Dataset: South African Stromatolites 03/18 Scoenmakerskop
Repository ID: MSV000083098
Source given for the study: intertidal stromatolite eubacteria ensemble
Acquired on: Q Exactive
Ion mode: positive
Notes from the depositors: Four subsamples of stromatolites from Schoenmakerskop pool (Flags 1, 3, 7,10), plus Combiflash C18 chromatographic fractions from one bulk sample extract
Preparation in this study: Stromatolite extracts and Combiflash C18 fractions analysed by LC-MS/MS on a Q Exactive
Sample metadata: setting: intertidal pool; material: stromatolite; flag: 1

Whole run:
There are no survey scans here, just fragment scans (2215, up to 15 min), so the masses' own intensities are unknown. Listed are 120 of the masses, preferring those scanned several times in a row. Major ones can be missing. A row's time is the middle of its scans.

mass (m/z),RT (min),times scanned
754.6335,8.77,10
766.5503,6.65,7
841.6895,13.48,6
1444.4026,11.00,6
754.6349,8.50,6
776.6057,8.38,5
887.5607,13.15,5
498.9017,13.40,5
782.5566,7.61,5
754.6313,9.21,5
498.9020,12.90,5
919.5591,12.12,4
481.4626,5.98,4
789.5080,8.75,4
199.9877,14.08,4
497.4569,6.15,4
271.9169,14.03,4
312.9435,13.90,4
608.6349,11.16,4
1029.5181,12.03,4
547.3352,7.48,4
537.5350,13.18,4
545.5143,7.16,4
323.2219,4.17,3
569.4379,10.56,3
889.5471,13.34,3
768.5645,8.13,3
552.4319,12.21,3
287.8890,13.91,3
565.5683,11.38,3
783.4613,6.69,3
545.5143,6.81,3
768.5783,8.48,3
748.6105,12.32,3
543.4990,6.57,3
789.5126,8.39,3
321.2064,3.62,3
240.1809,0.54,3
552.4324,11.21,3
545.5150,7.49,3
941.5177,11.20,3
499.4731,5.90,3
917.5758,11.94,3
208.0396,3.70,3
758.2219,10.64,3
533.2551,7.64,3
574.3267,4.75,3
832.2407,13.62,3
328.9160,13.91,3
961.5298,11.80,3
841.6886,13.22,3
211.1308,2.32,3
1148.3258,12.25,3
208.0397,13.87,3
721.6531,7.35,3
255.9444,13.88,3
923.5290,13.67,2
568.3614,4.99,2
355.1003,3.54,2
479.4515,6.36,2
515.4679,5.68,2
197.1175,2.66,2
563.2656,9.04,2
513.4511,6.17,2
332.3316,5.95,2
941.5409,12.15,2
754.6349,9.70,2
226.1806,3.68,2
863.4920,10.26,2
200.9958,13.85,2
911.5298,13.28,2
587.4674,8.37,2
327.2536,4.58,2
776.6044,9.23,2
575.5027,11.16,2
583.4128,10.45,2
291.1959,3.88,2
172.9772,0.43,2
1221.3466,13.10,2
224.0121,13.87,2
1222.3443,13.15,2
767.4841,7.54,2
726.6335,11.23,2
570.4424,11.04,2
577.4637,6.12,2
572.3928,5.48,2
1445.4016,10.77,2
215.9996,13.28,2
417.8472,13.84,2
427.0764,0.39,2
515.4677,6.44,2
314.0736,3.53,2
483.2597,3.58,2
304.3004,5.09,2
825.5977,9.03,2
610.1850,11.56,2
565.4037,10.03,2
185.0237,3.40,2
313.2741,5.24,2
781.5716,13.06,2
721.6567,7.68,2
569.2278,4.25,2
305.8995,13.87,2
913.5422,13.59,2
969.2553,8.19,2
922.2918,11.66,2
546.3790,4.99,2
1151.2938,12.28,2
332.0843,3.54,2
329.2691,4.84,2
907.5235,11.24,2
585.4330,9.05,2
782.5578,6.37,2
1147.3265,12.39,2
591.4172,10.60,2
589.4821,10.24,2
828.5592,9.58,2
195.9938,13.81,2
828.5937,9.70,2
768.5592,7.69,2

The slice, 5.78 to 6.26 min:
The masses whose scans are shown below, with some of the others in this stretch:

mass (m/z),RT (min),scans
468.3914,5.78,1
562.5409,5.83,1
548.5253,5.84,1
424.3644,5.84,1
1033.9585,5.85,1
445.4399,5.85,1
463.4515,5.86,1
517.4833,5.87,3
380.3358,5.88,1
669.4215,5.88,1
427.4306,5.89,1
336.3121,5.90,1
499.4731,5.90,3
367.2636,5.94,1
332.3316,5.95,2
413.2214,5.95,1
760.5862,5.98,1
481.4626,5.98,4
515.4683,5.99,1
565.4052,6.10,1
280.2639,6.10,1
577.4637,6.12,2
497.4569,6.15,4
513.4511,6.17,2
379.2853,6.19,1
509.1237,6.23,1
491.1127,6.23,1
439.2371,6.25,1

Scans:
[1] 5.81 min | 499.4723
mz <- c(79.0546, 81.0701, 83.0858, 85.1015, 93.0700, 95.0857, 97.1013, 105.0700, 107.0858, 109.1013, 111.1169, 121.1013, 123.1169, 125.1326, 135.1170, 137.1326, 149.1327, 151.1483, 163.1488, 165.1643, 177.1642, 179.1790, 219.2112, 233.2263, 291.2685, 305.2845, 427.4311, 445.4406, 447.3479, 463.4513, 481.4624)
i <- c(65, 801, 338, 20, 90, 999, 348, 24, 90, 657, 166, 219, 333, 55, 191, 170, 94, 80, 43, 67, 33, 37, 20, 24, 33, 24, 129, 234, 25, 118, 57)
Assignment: Composition C31H63O4+; not identified further. (p = 1.00).
Peak formulas, by exact mass:
- 79.0546 C6H7+
- 81.0701 C6H9+
- 83.0858 C6H11+
- 93.0700 C7H9+
- 95.0857 C7H11+
- 97.1013 C7H13+
- 107.0858 C8H11+
- 109.1013 C8H13+
- 111.1169 C8H15+
- 121.1013 C9H13+
- 123.1169 C9H15+
- 125.1326 C9H17+
- 135.1170 C10H15+
- 137.1326 C10H17+
- 149.1327 C11H17+
- 151.1483 C11H19+
- 163.1488 C12H19+
- 165.1643 C12H21+
- 427.4311 C31H55+
- 445.4406 C31H57O+ (loss of 3 H2O)
- 463.4513 C31H59O2+ (loss of 2 H2O)
- 481.4624 C31H61O3+ (loss of H2O)

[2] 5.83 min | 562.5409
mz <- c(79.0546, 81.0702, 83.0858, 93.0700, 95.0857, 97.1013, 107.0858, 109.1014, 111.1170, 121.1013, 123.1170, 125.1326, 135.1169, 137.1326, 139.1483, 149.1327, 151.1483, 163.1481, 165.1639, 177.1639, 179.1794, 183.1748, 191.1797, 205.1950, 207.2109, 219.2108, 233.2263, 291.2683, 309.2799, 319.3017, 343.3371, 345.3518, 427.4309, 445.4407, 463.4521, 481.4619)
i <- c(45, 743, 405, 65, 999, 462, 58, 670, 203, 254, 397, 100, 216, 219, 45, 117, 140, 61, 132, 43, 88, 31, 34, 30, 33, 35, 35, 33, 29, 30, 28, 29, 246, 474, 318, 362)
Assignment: Fragments with one fitting formula: 165.1639 C12H21+, 163.1481 C12H19+, 151.1483 C11H19+, 149.1327 C11H17+, 137.1326 C10H17+, 135.1169 C10H15+, 125.1326 C9H17+, 123.1170 C9H15+, 121.1013 C9H13+, 111.1170 C8H15+, 109.1014 C8H13+, 107.0858 C8H11+, 97.1013 C7H13+, 95.0857 C7H11+, 93.0700 C7H9+, 83.0858 C6H11+, 81.0702 C6H9+.

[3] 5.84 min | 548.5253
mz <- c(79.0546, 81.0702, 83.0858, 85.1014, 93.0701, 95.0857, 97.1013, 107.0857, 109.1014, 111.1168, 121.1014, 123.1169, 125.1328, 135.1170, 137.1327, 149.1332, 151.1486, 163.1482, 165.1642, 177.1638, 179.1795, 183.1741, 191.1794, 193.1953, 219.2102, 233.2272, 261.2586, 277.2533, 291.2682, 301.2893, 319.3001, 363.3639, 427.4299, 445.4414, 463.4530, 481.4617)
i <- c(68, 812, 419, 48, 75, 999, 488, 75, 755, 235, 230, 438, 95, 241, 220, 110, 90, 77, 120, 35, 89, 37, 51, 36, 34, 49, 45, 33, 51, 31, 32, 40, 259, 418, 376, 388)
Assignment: Ion formula probably C32H70NO5+. (p = 0.50).
Peak formulas, by exact mass:
- 79.0546 C6H7+
- 81.0702 C6H9+
- 83.0858 C6H11+
- 85.1014 C6H13+
- 93.0701 C7H9+
- 95.0857 C7H11+
- 97.1013 C7H13+
- 107.0857 C8H11+
- 109.1014 C8H13+
- 111.1168 C8H15+
- 121.1014 C9H13+
- 123.1169 C9H15+
- 125.1328 C9H17+
- 135.1170 C10H15+
- 137.1327 C10H17+
- 149.1332 C11H17+
- 151.1486 C11H19+
- 163.1482 C12H19+
- 165.1642 C12H21+
- 179.1795 C13H23+
- 191.1794 C14H23+
- 233.2272 C17H29+
- 261.2586 C19H33+
- 291.2682 C20H35O+
- 445.4414 C31H57O+
- 463.4530 C31H59O2+
- 481.4617 C31H61O3+

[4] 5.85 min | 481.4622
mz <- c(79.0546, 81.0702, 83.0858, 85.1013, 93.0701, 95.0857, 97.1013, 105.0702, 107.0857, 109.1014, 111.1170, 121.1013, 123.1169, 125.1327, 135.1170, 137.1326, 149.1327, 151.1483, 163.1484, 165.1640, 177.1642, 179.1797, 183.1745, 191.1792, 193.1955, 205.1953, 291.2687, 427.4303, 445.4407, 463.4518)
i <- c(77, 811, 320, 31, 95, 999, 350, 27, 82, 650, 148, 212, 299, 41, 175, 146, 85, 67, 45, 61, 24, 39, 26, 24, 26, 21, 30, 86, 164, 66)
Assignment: Composition C31H61O3+; not identified further. (p = 0.99).
Peak formulas, by exact mass:
- 79.0546 C6H7+
- 81.0702 C6H9+
- 83.0858 C6H11+
- 93.0701 C7H9+
- 95.0857 C7H11+
- 97.1013 C7H13+
- 107.0857 C8H11+
- 109.1014 C8H13+
- 111.1170 C8H15+
- 121.1013 C9H13+
- 123.1169 C9H15+
- 125.1327 C9H17+
- 135.1170 C10H15+
- 137.1326 C10H17+
- 149.1327 C11H17+
- 151.1483 C11H19+
- 163.1484 C12H19+
- 165.1640 C12H21+
- 427.4303 C31H55+ (loss of 3 H2O)
- 445.4407 C31H57O+ (loss of 2 H2O)
- 463.4518 C31H59O2+ (loss of H2O)

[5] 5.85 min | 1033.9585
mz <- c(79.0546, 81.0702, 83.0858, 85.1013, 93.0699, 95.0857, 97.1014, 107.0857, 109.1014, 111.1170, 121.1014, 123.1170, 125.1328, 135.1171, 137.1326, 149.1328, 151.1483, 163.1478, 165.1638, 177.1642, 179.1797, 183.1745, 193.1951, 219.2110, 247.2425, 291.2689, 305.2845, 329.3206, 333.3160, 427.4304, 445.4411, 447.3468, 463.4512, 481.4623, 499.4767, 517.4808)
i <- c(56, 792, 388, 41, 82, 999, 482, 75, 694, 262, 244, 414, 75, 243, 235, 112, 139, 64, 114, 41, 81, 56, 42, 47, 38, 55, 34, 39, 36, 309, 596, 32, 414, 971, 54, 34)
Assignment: Ion formula probably C62H129O10+. (p = 0.51).
Peak formulas, by exact mass:
- 79.0546 C6H7+
- 81.0702 C6H9+
- 83.0858 C6H11+
- 85.1013 C6H13+
- 93.0699 C7H9+
- 95.0857 C7H11+
- 97.1014 C7H13+
- 107.0857 C8H11+
- 109.1014 C8H13+
- 111.1170 C8H15+
- 121.1014 C9H13+
- 123.1170 C9H15+
- 125.1328 C9H17+
- 135.1171 C10H15+
- 137.1326 C10H17+
- 149.1328 C11H17+
- 151.1483 C11H19+
- 163.1478 C12H19+
- 165.1638 C12H21+
- 177.1642 C13H21+
- 179.1797 C13H23+
- 183.1745 C12H23O+
- 193.1951 C14H25+
- 219.2110 C16H27+
- 291.2689 C20H35O+
- 427.4304 C31H55+
- 445.4411 C31H57O+
- 463.4512 C31H59O2+
- 481.4623 C31H61O3+

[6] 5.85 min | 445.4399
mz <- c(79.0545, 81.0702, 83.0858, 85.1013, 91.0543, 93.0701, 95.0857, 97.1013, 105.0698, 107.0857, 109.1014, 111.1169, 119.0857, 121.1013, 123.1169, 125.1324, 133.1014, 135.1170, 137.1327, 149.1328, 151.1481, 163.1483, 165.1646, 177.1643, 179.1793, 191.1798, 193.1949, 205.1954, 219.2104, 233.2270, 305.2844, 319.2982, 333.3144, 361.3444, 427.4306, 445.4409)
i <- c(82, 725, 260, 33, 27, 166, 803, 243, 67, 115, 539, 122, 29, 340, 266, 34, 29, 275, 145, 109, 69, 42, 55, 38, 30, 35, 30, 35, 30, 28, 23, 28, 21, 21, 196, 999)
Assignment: Ion formula probably C31H57O+. (p = 0.83).
Peak formulas, by exact mass:
- 79.0545 C6H7+
- 81.0702 C6H9+
- 83.0858 C6H11+
- 85.1013 C6H13+
- 93.0701 C7H9+
- 95.0857 C7H11+
- 97.1013 C7H13+
- 105.0698 C8H9+
- 107.0857 C8H11+
- 109.1014 C8H13+
- 111.1169 C8H15+
- 121.1013 C9H13+
- 123.1169 C9H15+
- 125.1324 C9H17+
- 135.1170 C10H15+
- 137.1327 C10H17+
- 149.1328 C11H17+
- 151.1481 C11H19+
- 163.1483 C12H19+
- 165.1646 C12H21+
- 177.1643 C13H21+
- 191.1798 C14H23+
- 205.1954 C15H25+
- 427.4306 C31H55+ (loss of H2O)
- 445.4409 C31H57O+ precursor

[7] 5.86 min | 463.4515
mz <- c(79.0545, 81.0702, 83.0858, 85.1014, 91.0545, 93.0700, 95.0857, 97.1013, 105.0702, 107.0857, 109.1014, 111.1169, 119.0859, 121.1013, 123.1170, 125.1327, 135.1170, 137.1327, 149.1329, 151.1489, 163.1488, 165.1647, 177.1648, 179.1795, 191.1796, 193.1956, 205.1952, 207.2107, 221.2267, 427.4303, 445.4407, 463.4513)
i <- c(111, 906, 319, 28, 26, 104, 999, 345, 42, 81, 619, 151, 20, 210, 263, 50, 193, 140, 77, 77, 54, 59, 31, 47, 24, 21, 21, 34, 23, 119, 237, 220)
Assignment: Composition C31H59O2+; not identified further. (p = 0.95).
Peak formulas, by exact mass:
- 79.0545 C6H7+
- 81.0702 C6H9+
- 83.0858 C6H11+
- 93.0700 C7H9+
- 95.0857 C7H11+
- 97.1013 C7H13+
- 105.0702 C8H9+
- 107.0857 C8H11+
- 109.1014 C8H13+
- 111.1169 C8H15+
- 121.1013 C9H13+
- 123.1170 C9H15+
- 125.1327 C9H17+
- 135.1170 C10H15+
- 137.1327 C10H17+
- 149.1329 C11H17+
- 151.1489 C11H19+
- 163.1488 C12H19+
- 165.1647 C12H21+
- 179.1795 C13H23+
- 427.4303 C31H55+ (loss of 2 H2O)
- 445.4407 C31H57O+ (loss of H2O)
- 463.4513 C31H59O2+ precursor

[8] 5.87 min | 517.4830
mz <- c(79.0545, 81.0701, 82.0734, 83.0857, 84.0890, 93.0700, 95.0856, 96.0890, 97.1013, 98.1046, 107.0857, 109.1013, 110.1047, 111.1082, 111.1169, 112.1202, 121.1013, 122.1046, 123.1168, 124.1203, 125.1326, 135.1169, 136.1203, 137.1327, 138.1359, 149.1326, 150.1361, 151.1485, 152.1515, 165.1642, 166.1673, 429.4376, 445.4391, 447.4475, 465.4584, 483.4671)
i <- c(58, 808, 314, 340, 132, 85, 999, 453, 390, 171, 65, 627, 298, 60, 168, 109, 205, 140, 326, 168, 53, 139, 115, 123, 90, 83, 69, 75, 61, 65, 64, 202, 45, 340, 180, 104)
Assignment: Ion formula probably C31H65O5+. (p = 0.74).
Peak formulas, by exact mass:
- 79.0545 C6H7+
- 81.0701 C6H9+
- 83.0857 C6H11+
- 93.0700 C7H9+
- 95.0856 C7H11+
- 97.1013 C7H13+
- 107.0857 C8H11+
- 109.1013 C8H13+
- 111.1169 C8H15+
- 121.1013 C9H13+
- 123.1168 C9H15+
- 125.1326 C9H17+
- 135.1169 C10H15+
- 137.1327 C10H17+
- 149.1326 C11H17+
- 151.1485 C11H19+
- 165.1642 C12H21+
- 445.4391 C31H57O+

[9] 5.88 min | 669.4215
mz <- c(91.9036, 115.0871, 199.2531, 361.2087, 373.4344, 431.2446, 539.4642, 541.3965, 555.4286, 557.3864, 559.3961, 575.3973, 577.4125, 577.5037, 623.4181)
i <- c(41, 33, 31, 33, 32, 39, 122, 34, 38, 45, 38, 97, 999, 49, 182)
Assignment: Ion C36H61O11+, likely [M+H]+ of C36H60O11; structure open. Another ion of the same compound would help confirm this. (p = 0.80).
Peak formulas, by exact mass:
- 557.3864 C34H53O6+
- 575.3973 C34H55O7+ (loss of C2H6O4)
- 577.4125 C34H57O7+ (loss of C2H4O4)
- 623.4181 C35H59O9+ (loss of CH2O2)

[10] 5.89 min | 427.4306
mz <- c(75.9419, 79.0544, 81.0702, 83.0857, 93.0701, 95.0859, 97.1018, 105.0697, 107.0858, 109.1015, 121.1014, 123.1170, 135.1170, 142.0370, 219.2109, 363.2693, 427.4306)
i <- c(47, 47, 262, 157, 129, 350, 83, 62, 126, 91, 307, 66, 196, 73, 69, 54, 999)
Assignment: Ion formula probably C31H55+. Another ion of the same compound would help confirm this. (p = 0.80).
Peak formulas, by exact mass:
- 79.0544 C6H7+
- 81.0702 C6H9+
- 83.0857 C6H11+
- 93.0701 C7H9+
- 95.0859 C7H11+
- 97.1018 C7H13+
- 105.0697 C8H9+
- 107.0858 C8H11+
- 109.1015 C8H13+
- 121.1014 C9H13+
- 123.1170 C9H15+
- 135.1170 C10H15+
- 219.2109 C16H27+
- 427.4306 C31H55+ precursor

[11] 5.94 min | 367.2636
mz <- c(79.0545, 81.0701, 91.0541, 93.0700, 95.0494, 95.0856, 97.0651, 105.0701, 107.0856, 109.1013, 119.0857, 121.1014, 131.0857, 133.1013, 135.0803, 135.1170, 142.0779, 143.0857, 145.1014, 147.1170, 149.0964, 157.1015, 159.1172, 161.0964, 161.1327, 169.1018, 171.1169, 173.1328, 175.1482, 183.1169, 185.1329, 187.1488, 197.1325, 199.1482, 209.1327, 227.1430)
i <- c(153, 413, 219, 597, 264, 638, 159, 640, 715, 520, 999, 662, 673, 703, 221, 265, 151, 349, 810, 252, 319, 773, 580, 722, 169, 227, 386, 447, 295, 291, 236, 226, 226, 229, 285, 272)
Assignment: Composition C25H35O2+; not identified further. (p = 0.97). Likely class: Prenol lipids.
Peak formulas, by exact mass:
- 79.0545 C6H7+
- 81.0701 C6H9+
- 91.0541 C7H7+
- 93.0700 C7H9+
- 95.0494 C6H7O+
- 95.0856 C7H11+
- 97.0651 C6H9O+
- 105.0701 C8H9+
- 107.0856 C8H11+
- 109.1013 C8H13+
- 119.0857 C9H11+
- 121.1014 C9H13+
- 131.0857 C10H11+
- 133.1013 C10H13+
- 135.0803 C9H11O+
- 135.1170 C10H15+
- 142.0779 C11H10+•
- 143.0857 C11H11+
- 145.1014 C11H13+
- 147.1170 C11H15+
- 149.0964 C10H13O+
- 157.1015 C12H13+
- 159.1172 C12H15+
- 161.0964 C11H13O+
- 161.1327 C12H17+
- 169.1018 C13H13+
- 171.1169 C13H15+
- 173.1328 C13H17+
- 175.1482 C13H19+
- 183.1169 C14H15+
- 185.1329 C14H17+
- 187.1488 C14H19+
- 197.1325 C15H17+
- 199.1482 C15H19+
- 209.1327 C16H17+
- 227.1430 C16H19O+

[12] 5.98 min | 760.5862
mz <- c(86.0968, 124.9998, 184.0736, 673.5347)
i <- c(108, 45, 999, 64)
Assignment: Level 3: PC 34:1 | C42H82NO8P | [M+H]+.
Peak formulas, by exact mass:
- 86.0968 C5H12N+
- 124.9998 C2H6O4P+
- 184.0736 C5H15NO4P+

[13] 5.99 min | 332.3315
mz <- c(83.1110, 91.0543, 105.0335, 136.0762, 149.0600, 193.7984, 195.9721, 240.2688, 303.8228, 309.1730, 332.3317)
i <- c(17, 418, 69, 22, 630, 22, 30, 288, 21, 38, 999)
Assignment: Composition C23H42N+; not identified further. (p = 1.00).
Peak formulas, by exact mass:
- 91.0543 C7H7+
- 240.2688 C16H34N+ (loss of C7H8)
- 332.3317 C23H42N+ precursor

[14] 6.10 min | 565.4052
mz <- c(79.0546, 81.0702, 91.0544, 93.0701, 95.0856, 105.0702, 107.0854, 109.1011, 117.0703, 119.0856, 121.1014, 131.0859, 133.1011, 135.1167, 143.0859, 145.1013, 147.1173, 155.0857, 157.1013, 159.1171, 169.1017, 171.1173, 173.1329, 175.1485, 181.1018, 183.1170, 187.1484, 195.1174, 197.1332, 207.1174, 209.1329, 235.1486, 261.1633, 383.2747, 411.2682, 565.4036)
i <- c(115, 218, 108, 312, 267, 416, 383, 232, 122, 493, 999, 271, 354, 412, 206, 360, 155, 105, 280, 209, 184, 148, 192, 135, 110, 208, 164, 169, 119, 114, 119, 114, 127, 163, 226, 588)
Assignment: [M+H]+ of C40H52O2; a weak lead is CC(C#CC1=C(C)CC(O)CC1(C)C)=CC=CC(C)=CC=CC=C(C)C=CC=C(C)C#CC1C(C)=CC(O)CC1(C)C or something close to it. (p = 0.50).
Possible structures (probability):
- violaxanthin, CC(C=CC=C(C)C=CC12OC1(C)CC(O)CC2(C)C)=CC=CC=C(C)C=CC=C(C)C=CC12OC1(C)CC(O)CC2(C)C as [M+H-2H2O]+: 0.05
- CC(C#CC1=C(C)CC(O)CC1(C)C)=CC=CC(C)=CC=CC=C(C)C=CC=C(C)C#CC1C(C)=CC(O)CC1(C)C as [M+H]+: 0.05
- none of these: 0.90
Peak formulas, by exact mass:
- 79.0546 C6H7+
- 81.0702 C6H9+
- 91.0544 C7H7+
- 93.0701 C7H9+
- 95.0856 C7H11+
- 105.0702 C8H9+
- 107.0854 C8H11+
- 109.1011 C8H13+
- 117.0703 C9H9+
- 119.0856 C9H11+
- 121.1014 C9H13+
- 131.0859 C10H11+
- 133.1011 C10H13+
- 135.1167 C10H15+
- 143.0859 C11H11+
- 145.1013 C11H13+
- 147.1173 C11H15+
- 155.0857 C12H11+
- 157.1013 C12H13+
- 159.1171 C12H15+
- 169.1017 C13H13+
- 171.1173 C13H15+
- 173.1329 C13H17+
- 175.1485 C13H19+
- 181.1018 C14H13+
- 183.1170 C14H15+
- 187.1484 C14H19+
- 195.1174 C15H15+
- 197.1332 C15H17+
- 207.1174 C16H15+
- 209.1329 C16H17+
- 235.1486 C18H19+
- 261.1633 C20H21+
- 383.2747 C29H35+
- 411.2682 C30H35O+
- 565.4036 C40H53O2+ precursor

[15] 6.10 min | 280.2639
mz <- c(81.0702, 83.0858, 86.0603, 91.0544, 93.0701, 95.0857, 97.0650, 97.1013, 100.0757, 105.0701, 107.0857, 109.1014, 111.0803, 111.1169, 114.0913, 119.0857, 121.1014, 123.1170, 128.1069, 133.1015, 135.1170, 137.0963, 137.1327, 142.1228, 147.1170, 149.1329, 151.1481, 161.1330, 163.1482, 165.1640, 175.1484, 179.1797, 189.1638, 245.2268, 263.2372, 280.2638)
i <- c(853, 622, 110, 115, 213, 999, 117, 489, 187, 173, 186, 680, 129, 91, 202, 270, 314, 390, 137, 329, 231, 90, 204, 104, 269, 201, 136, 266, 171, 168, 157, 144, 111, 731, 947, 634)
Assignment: Composition C18H34NO+; not identified further. (p = 0.99). Likely class: Fatty Acyls.
Peak formulas, by exact mass:
- 81.0702 C6H9+
- 83.0858 C6H11+
- 86.0603 C4H8NO+
- 91.0544 C7H7+
- 93.0701 C7H9+
- 95.0857 C7H11+
- 97.0650 C6H9O+
- 97.1013 C7H13+
- 100.0757 C5H10NO+
- 105.0701 C8H9+
- 107.0857 C8H11+
- 109.1014 C8H13+
- 111.0803 C7H11O+
- 111.1169 C8H15+
- 114.0913 C6H12NO+
- 119.0857 C9H11+
- 121.1014 C9H13+
- 123.1170 C9H15+
- 128.1069 C7H14NO+
- 133.1015 C10H13+
- 135.1170 C10H15+
- 137.0963 C9H13O+
- 137.1327 C10H17+
- 142.1228 C8H16NO+
- 147.1170 C11H15+
- 149.1329 C11H17+
- 151.1481 C11H19+
- 163.1482 C12H19+
- 165.1640 C12H21+
- 179.1797 C13H23+
- 245.2268 C18H29+ (loss of H2O + NH3)
- 263.2372 C18H31O+ (loss of NH3)
- 280.2638 C18H34NO+ precursor

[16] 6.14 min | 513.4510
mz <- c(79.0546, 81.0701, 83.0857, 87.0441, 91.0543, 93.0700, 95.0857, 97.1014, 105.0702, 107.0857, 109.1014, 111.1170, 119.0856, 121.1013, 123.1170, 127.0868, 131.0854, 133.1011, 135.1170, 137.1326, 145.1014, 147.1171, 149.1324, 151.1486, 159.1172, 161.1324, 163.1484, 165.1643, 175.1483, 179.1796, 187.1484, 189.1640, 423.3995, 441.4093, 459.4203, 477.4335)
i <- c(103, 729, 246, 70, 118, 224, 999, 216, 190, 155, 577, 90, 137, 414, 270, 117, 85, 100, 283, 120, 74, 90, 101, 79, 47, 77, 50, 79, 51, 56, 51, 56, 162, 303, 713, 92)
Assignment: Ion C31H61O5+, likely [M+H]+ of C31H60O5; structure open. (p = 0.83).
Peak formulas, by exact mass:
- 79.0546 C6H7+
- 81.0701 C6H9+
- 83.0857 C6H11+
- 87.0441 C4H7O2+
- 91.0543 C7H7+
- 93.0700 C7H9+
- 95.0857 C7H11+
- 97.1014 C7H13+
- 105.0702 C8H9+
- 107.0857 C8H11+
- 109.1014 C8H13+
- 111.1170 C8H15+
- 119.0856 C9H11+
- 121.1013 C9H13+
- 123.1170 C9H15+
- 131.0854 C10H11+
- 133.1011 C10H13+
- 135.1170 C10H15+
- 137.1326 C10H17+
- 145.1014 C11H13+
- 147.1171 C11H15+
- 149.1324 C11H17+
- 151.1486 C11H19+
- 159.1172 C12H15+
- 161.1324 C12H17+
- 163.1484 C12H19+
- 165.1643 C12H21+
- 175.1483 C13H19+
- 179.1796 C13H23+
- 187.1484 C14H19+
- 189.1640 C14H21+
- 423.3995 C31H51+
- 441.4093 C31H53O+
- 459.4203 C31H55O2+ (loss of 3 H2O)

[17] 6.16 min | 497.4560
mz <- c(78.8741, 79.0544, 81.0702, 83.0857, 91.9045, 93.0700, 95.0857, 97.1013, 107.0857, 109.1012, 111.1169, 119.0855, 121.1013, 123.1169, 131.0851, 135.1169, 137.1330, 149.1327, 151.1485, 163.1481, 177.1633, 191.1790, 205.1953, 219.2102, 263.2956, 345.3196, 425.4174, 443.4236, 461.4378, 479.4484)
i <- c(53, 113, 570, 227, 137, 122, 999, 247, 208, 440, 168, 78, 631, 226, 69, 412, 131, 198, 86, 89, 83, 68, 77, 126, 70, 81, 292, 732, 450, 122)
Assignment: Composition C31H61O4+; not identified further. (p = 0.99).
Peak formulas, by exact mass:
- 79.0544 C6H7+
- 81.0702 C6H9+
- 83.0857 C6H11+
- 93.0700 C7H9+
- 95.0857 C7H11+
- 97.1013 C7H13+
- 107.0857 C8H11+
- 109.1012 C8H13+
- 111.1169 C8H15+
- 119.0855 C9H11+
- 121.1013 C9H13+
- 123.1169 C9H15+
- 131.0851 C10H11+
- 135.1169 C10H15+
- 137.1330 C10H17+
- 149.1327 C11H17+
- 151.1485 C11H19+
- 163.1481 C12H19+
- 177.1633 C13H21+
- 191.1790 C14H23+
- 205.1953 C15H25+
- 219.2102 C16H27+
- 443.4236 C31H55O+ (loss of 3 H2O)
- 479.4484 C31H59O3+ (loss of H2O)

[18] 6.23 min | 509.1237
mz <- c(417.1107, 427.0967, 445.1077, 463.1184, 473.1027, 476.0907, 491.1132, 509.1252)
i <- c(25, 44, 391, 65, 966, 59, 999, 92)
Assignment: Ion C30H21O8+, likely [M+H]+ of C30H20O8; structure open. (p = 0.86).
Peak formulas, by exact mass:
- 427.0967 C29H15O4+
- 445.1077 C29H17O5+ (loss of CH2O2 + H2O)
- 463.1184 C29H19O6+ (loss of CH2O2)
- 473.1027 C30H17O6+ (loss of 2 H2O)
- 491.1132 C30H19O7+ (loss of H2O)
- 509.1252 C30H21O8+ precursor

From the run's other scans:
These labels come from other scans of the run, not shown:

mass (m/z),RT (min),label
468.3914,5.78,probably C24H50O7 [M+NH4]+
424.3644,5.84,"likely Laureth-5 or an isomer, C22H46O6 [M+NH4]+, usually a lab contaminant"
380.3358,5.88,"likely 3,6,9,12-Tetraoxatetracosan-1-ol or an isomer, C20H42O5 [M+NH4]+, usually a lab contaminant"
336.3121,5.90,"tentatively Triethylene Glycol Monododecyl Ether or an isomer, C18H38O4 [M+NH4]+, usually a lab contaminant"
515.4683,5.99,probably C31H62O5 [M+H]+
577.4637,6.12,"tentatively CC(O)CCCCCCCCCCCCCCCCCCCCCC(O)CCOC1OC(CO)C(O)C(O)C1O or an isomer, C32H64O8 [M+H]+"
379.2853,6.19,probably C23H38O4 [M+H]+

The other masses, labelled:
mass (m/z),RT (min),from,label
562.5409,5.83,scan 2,no label
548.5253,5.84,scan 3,tentatively C32H70NO5+
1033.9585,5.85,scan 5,tentatively C62H129O10+
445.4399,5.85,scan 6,tentatively C31H57O+
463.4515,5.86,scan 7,C31H59O2+
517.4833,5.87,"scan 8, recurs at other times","tentatively C31H65O5+ (perhaps background, or a peak's tail)"
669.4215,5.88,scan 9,probably C36H60O11 [M+H]+
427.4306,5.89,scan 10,tentatively C31H55+
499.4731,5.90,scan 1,C31H63O4+
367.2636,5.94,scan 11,C25H35O2+
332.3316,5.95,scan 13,C23H42N+
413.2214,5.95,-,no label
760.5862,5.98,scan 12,"PC 34:1, C42H82NO8P [M+H]+"
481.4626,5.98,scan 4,C31H61O3+
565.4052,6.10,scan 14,"tentatively CC(C#CC1=C(C)CC(O)CC1(C)C)=CC=CC(C)=CC=CC=C(C)C=CC=C(C)C#CC1C(C)=CC(O)CC1(C)C or an isomer, C40H52O2 [M+H]+"
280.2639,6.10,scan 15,C18H34NO+
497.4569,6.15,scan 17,C31H61O4+
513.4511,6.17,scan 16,probably C31H60O5 [M+H]+
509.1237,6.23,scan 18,probably C30H20O8 [M+H]+
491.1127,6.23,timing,probably [M+H-H2O]+ of the molecule that gives 509.1237 (C30H20O8)
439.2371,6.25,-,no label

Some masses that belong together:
- At 6.23 min, 2 masses probably come from one molecule, C30H20O8: 509.1237 [M+H]+ and 491.1127 [M+H-H2O]+.